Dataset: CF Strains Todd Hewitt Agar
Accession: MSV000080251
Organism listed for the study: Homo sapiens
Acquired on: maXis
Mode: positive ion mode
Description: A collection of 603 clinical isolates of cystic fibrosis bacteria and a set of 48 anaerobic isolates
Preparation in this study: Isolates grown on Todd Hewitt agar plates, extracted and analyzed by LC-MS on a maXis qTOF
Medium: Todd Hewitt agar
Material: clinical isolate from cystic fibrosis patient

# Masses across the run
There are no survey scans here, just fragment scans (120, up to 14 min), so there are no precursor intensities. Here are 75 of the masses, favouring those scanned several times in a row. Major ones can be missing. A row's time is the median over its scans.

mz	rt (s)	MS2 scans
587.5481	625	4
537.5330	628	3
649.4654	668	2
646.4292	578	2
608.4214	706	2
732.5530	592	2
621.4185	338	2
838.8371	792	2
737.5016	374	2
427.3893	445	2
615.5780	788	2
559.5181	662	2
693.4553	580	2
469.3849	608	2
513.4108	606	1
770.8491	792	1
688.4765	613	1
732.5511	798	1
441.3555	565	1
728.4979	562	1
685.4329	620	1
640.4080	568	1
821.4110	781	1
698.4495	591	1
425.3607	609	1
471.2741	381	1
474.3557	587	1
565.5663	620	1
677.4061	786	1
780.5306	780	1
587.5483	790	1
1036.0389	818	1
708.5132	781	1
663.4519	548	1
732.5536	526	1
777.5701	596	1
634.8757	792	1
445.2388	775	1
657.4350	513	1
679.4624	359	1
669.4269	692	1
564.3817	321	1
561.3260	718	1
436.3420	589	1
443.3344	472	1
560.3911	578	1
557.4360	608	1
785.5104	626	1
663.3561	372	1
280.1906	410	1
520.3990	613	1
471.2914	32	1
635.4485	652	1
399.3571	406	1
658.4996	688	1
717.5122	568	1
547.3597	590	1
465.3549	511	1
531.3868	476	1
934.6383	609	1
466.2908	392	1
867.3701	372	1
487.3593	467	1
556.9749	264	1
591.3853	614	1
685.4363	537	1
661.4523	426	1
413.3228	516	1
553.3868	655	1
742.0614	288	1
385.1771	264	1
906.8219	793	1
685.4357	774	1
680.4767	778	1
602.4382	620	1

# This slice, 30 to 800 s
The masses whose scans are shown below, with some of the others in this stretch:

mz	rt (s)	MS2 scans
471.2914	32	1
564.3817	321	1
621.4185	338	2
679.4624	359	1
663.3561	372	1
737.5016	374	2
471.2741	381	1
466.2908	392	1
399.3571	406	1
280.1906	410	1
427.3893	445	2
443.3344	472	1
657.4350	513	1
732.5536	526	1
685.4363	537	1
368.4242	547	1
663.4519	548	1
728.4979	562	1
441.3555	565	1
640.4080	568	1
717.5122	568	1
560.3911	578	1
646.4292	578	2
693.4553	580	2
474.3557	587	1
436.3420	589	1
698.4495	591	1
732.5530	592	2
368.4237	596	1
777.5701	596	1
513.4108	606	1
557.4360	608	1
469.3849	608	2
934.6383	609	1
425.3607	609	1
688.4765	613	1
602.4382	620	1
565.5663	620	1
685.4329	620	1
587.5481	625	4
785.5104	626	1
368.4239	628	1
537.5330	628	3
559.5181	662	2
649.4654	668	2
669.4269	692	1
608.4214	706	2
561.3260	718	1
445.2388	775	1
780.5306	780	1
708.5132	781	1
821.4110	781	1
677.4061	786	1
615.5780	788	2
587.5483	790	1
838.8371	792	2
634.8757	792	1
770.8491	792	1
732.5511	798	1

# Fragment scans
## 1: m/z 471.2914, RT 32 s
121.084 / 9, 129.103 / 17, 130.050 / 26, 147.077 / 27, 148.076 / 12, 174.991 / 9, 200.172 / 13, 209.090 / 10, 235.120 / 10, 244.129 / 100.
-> C21H39N6O6+; most likely C21H38N6O6 as [M+H]+. No structure assigned. A better scan would help confirm this. Confidence 0.89.
Fragment ions:
244.129 = C10H18N3O4+
235.120 = C16H15N2+
209.090 = C10H13N2O3+
148.076 = C9H10NO+
147.077 = C5H11N2O3+
130.050 = C5H8NO3+
129.103 = C6H13N2O+
Possible structures for C21H38N6O6 [M+H]+ (probability):
CC(C)C(NC(=O)C(N)CCCCN)C(=O)N1CCCC1C(=O)NC(CCC(N)=O)C(=O)O (in silico) 14%
other 86%

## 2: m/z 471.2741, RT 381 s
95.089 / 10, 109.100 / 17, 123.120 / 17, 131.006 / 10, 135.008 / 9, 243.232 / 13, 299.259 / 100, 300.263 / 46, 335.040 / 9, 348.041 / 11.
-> A weak lead: LPG 15:0, C21H43O9P, [M+H]+. Confidence 0.58.
Fragment ions:
299.259 = C18H35O3+
243.232 = C15H31O2+
109.100 = C8H13+

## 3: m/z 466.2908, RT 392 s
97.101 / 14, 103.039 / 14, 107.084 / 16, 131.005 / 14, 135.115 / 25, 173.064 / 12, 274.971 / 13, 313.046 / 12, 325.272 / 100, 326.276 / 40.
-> Level 3: LPE 17:1 | C22H44NO7P | [M+H]+. Double-bond position and branching are not determined.
Fragment ions:
325.272 = C20H37O3+
135.115 = C10H15+
107.084 = C8H11+
103.039 = C4H7O3+
97.101 = C7H13+

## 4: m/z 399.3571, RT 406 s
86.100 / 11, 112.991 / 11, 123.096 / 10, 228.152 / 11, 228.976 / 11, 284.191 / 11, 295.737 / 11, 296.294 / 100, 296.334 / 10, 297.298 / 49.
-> C23H47N2O3+; most likely C23H46N2O3 as [M+H]+. No structure assigned. Much of the strong signal is not assigned to this ion.

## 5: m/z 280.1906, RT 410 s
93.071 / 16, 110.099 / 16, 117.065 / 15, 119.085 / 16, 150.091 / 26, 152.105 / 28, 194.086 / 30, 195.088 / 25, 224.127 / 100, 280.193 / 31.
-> C16H26NO3+; most likely C16H25NO3 as [M+H]+. No structure assigned. Much of the strong signal is not assigned to this ion.

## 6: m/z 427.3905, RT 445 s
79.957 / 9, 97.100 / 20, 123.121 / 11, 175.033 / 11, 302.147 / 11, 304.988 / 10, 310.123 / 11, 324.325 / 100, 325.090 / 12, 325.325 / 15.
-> C25H51N2O3+; most likely C25H50N2O3 as [M+H]+. No structure assigned. Confidence 0.75.
Fragment ions:
324.325 = C21H42NO+
97.100 = C7H13+
Possible structures for C25H50N2O3 [M+H]+ (probability):
carboxymethyl-dimethyl-[3-(octadecanoylamino)propyl]azanium, CCCCCCCCCCCCCCCCCC(=O)NCCC[N+](C)(C)CC(=O)[O-] 38%
CC(C)CCCCCCCCCCCCCCC(=O)NCCC[N+](C)(C)CC(=O)[O-] 6%
other 56%

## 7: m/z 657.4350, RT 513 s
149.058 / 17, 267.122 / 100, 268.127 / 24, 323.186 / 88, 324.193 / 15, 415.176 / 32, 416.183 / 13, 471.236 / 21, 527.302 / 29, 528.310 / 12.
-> [M+H]+ of C39H60O8; best candidate, uncertain: CC(C)(C)c1cc(CCC(=O)OCC(CO)(CO)COC(=O)CCc2cc(C(C)(C)C)c(O)c(C(C)(C)C)c2)cc(C(C)(C)C)c1O. Confidence 0.62. Class: Benzene and substituted derivatives.
Fragment ions:
527.302 = C31H43O7+
471.236 = C27H35O7+
415.176 = C23H27O7+
323.186 = C18H27O5+
267.122 = C14H19O5+
149.058 = C9H9O2+
Possible structures for C39H60O8 [M+H]+ (probability):
CC(C)(C)c1cc(CCC(=O)OCC(CO)(CO)COC(=O)CCc2cc(C(C)(C)C)c(O)c(C(C)(C)C)c2)cc(C(C)(C)C)c1O 62%
CC(C)(C)c1cc(CCC(=O)OCC(C)(COC(=O)CCc2cc(C(C)(C)C)c(O)c(C(C)(C)C)c2)C(O)O)cc(C(C)(C)C)c1O 7%
other 31%

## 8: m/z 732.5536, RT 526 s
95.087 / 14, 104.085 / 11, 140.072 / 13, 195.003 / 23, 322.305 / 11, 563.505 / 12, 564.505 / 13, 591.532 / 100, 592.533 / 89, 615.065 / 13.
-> Fragments are those of a phosphatidylethanolamine. Mass fits PE 35:1, C40H78NO8P, as [M+H]+.
Fragment ions:
591.532 = C38H71O4+
564.505 = C32H71NO4P+
195.003 = C5H8O6P+

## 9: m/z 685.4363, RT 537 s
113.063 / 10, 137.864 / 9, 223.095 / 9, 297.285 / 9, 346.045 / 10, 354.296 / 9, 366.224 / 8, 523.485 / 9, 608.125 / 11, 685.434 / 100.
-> The ion is C42H63NaO4P+. Another ion of the same compound would help confirm this.

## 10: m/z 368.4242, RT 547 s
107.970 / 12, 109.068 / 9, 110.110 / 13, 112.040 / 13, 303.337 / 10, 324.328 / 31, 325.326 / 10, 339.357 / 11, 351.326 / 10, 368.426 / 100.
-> Best ion formula, uncertain: C25H54N+. A better scan would help confirm this.

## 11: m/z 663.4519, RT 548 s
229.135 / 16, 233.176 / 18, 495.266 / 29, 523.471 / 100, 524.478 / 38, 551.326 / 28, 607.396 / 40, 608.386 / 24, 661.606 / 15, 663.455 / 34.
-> The ion is C42H64O4P+. A better scan would help confirm this. Much of the strong signal is not assigned to this ion.

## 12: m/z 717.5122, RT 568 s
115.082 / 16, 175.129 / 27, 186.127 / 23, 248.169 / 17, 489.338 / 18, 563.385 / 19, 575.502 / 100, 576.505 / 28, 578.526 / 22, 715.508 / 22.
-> Best ion formula, uncertain: C39H74O9P+. A better scan would help confirm this.

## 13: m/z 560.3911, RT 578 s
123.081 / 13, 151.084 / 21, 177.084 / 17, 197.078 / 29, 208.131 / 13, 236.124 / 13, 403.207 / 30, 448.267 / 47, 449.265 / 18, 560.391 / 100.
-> Best ion formula, uncertain: C31H55NNaO6+. A better scan would help confirm this. Confidence 0.70.
Fragment ions:
560.391 = precursor
448.267 = C23H39NNaO6+
403.207 = C21H32NaO6+
236.124 = C11H19NNaO3+
197.078 = C8H14NaO4+
123.081 = C8H11O+

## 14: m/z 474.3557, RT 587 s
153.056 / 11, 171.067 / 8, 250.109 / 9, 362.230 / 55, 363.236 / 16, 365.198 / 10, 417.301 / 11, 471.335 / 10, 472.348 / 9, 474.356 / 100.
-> Best ion formula, uncertain: C29H48NO4+. A better scan would help confirm this.

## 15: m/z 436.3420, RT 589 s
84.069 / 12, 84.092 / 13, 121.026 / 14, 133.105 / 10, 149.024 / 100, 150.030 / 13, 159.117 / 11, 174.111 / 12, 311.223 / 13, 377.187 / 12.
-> The ion is C26H46NO4+. Confidence 0.93. Class: Benzene and substituted derivatives.
Fragment ions:
311.223 = C18H31O4+
174.111 = C8H16NO3+
159.117 = C12H15+
149.024 = C8H5O3+
Possible structures for C26H42O4 [M+NH4]+ (probability):
Dinonyl phthalate, CCCCCCCCCOC(=O)c1ccccc1C(=O)OCCCCCCCCC 10%
Octyl decyl phthalate, CCCCCCCCCCOC(=O)c1ccccc1C(=O)OCCCCCCCC 5%
other 85%

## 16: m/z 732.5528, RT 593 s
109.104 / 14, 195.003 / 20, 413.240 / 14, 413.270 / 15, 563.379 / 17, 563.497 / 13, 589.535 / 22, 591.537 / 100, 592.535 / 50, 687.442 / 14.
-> phosphatidylethanolamine; PE 35:1; C40H78NO8P; [M+H]+.
Fragment ions:
591.537 = C38H71O4+

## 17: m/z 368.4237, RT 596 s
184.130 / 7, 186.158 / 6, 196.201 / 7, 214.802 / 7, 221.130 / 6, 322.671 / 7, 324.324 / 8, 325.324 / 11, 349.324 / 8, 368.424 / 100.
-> Best ion formula, uncertain: C25H54N+. A better scan would help confirm this.

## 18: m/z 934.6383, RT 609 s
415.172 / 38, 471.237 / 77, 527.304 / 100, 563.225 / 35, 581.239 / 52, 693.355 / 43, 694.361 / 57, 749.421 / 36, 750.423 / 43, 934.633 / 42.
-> Best ion formula, uncertain: C56H88NO10+. Another ion of the same compound would help confirm this. Confidence 0.75.
Fragment ions:
934.633 = precursor
750.423 = C43H60NO10+
749.421 = C44H61O10+
694.361 = C39H52NO10+
581.239 = C32H37O10+
471.237 = C27H35O7+
415.172 = C23H27O7+

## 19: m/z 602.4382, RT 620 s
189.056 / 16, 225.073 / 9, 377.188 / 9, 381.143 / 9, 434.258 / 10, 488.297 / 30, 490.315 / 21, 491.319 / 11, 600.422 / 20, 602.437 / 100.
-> Best ion formula, uncertain: C34H61NNaO6+. A better scan would help confirm this.

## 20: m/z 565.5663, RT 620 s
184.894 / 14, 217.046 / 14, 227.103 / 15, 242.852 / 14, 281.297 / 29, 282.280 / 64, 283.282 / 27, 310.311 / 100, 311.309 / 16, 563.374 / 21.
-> Best ion formula, uncertain: C36H73N2O2+. Much of the strong signal is not assigned to this ion.

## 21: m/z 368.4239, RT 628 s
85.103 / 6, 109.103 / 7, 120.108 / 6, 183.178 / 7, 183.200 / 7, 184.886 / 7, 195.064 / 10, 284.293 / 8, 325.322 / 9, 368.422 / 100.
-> Best ion formula, uncertain: C25H54N+. A better scan would help confirm this.

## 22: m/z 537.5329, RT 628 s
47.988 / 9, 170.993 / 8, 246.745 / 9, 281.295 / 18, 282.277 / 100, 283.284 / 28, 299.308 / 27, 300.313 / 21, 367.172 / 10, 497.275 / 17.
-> Best ion formula, uncertain: C34H69N2O2+. Confidence 0.58.
Fragment ions:
282.277 = C18H36NO+
281.295 = C18H37N2+
Possible structures for C34H68N2O2 [M+H]+ (probability):
N-[2-(hexadecanoylamino)ethyl]hexadecanamide, CCCCCCCCCCCCCCCC(=O)NCCNC(=O)CCCCCCCCCCCCCCC 20%
2-hexyl-N-[2-(2-hexyldecanoylamino)ethyl]decanamide, CCCCCCCCC(CCCCCC)C(=O)NCCNC(=O)C(CCCCCC)CCCCCCCC 3%
other 77%

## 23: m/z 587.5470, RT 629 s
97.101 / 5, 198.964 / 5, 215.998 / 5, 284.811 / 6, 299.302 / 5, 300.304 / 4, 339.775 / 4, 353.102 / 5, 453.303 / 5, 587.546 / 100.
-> Best ion formula, uncertain: C36H72N2NaO2+. Another ion of the same compound would help confirm this.

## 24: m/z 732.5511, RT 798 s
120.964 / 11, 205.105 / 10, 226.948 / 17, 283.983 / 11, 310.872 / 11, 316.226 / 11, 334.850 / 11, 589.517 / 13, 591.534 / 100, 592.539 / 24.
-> PE 35:1, C40H78NO8P, [M+H]+; phosphatidylethanolamine by its class-specific fragments.
Fragment ions:
591.534 = C38H71O4+
589.517 = C38H69O4+
316.226 = C20H30NO2+

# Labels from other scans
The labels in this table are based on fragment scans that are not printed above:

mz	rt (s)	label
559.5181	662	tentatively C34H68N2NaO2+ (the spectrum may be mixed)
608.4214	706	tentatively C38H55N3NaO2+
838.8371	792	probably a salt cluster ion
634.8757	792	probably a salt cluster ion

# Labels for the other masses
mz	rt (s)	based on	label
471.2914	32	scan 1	probably C21H38N6O6 [M+H]+
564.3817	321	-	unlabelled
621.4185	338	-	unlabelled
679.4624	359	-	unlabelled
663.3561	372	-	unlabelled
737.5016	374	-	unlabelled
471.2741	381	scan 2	tentatively LPG 15:0, C21H43O9P [M+H]+
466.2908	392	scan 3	LPE 17:1, C22H44NO7P [M+H]+
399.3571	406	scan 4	probably C23H46N2O3 [M+H]+ (the spectrum may be mixed)
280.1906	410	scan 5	probably C16H25NO3 [M+H]+ (the spectrum may be mixed)
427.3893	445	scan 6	probably C25H50N2O3 [M+H]+
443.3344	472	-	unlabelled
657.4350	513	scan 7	tentatively CC(C)(C)c1cc(CCC(=O)OCC(CO)(CO)COC(=O)CCc2cc(C(C)(C)C)c(O)c(C(C)(C)C)c2)cc(C(C)(C)C)c1O, C39H60O8 [M+H]+, usually a lab contaminant
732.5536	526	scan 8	PE 35:1, C40H78NO8P [M+H]+
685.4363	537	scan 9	probably C42H63NaO4P+
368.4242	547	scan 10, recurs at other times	tentatively C25H54N+ (perhaps background, or a peak's tail)
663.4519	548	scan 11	probably C42H64O4P+ (the spectrum may be mixed)
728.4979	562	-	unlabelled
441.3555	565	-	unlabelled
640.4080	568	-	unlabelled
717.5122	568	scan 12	tentatively C39H74O9P+
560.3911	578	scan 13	tentatively C31H55NNaO6+
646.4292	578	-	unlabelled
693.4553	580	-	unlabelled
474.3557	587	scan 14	tentatively C29H48NO4+
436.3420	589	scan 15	C26H46NO4+
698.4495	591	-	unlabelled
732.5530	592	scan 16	PE 35:1, C40H78NO8P [M+H]+
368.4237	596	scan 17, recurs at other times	tentatively C25H54N+ (perhaps background, or a peak's tail)
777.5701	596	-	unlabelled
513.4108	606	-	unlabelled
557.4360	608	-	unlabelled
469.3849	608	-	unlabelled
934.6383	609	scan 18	tentatively C56H88NO10+
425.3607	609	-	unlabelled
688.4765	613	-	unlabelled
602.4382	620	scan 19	tentatively C34H61NNaO6+
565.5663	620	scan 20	tentatively C36H73N2O2+ (the spectrum may be mixed)
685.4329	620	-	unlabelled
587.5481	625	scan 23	tentatively C36H72N2NaO2+
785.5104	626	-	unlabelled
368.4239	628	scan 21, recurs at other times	tentatively C25H54N+ (perhaps background, or a peak's tail)
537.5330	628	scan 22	tentatively C34H69N2O2+
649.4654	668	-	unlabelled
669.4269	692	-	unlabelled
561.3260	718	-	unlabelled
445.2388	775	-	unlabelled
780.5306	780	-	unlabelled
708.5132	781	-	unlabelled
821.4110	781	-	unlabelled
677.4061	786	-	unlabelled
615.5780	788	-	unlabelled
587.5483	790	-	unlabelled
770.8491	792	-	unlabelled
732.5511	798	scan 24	PE 35:1, C40H78NO8P [M+H]+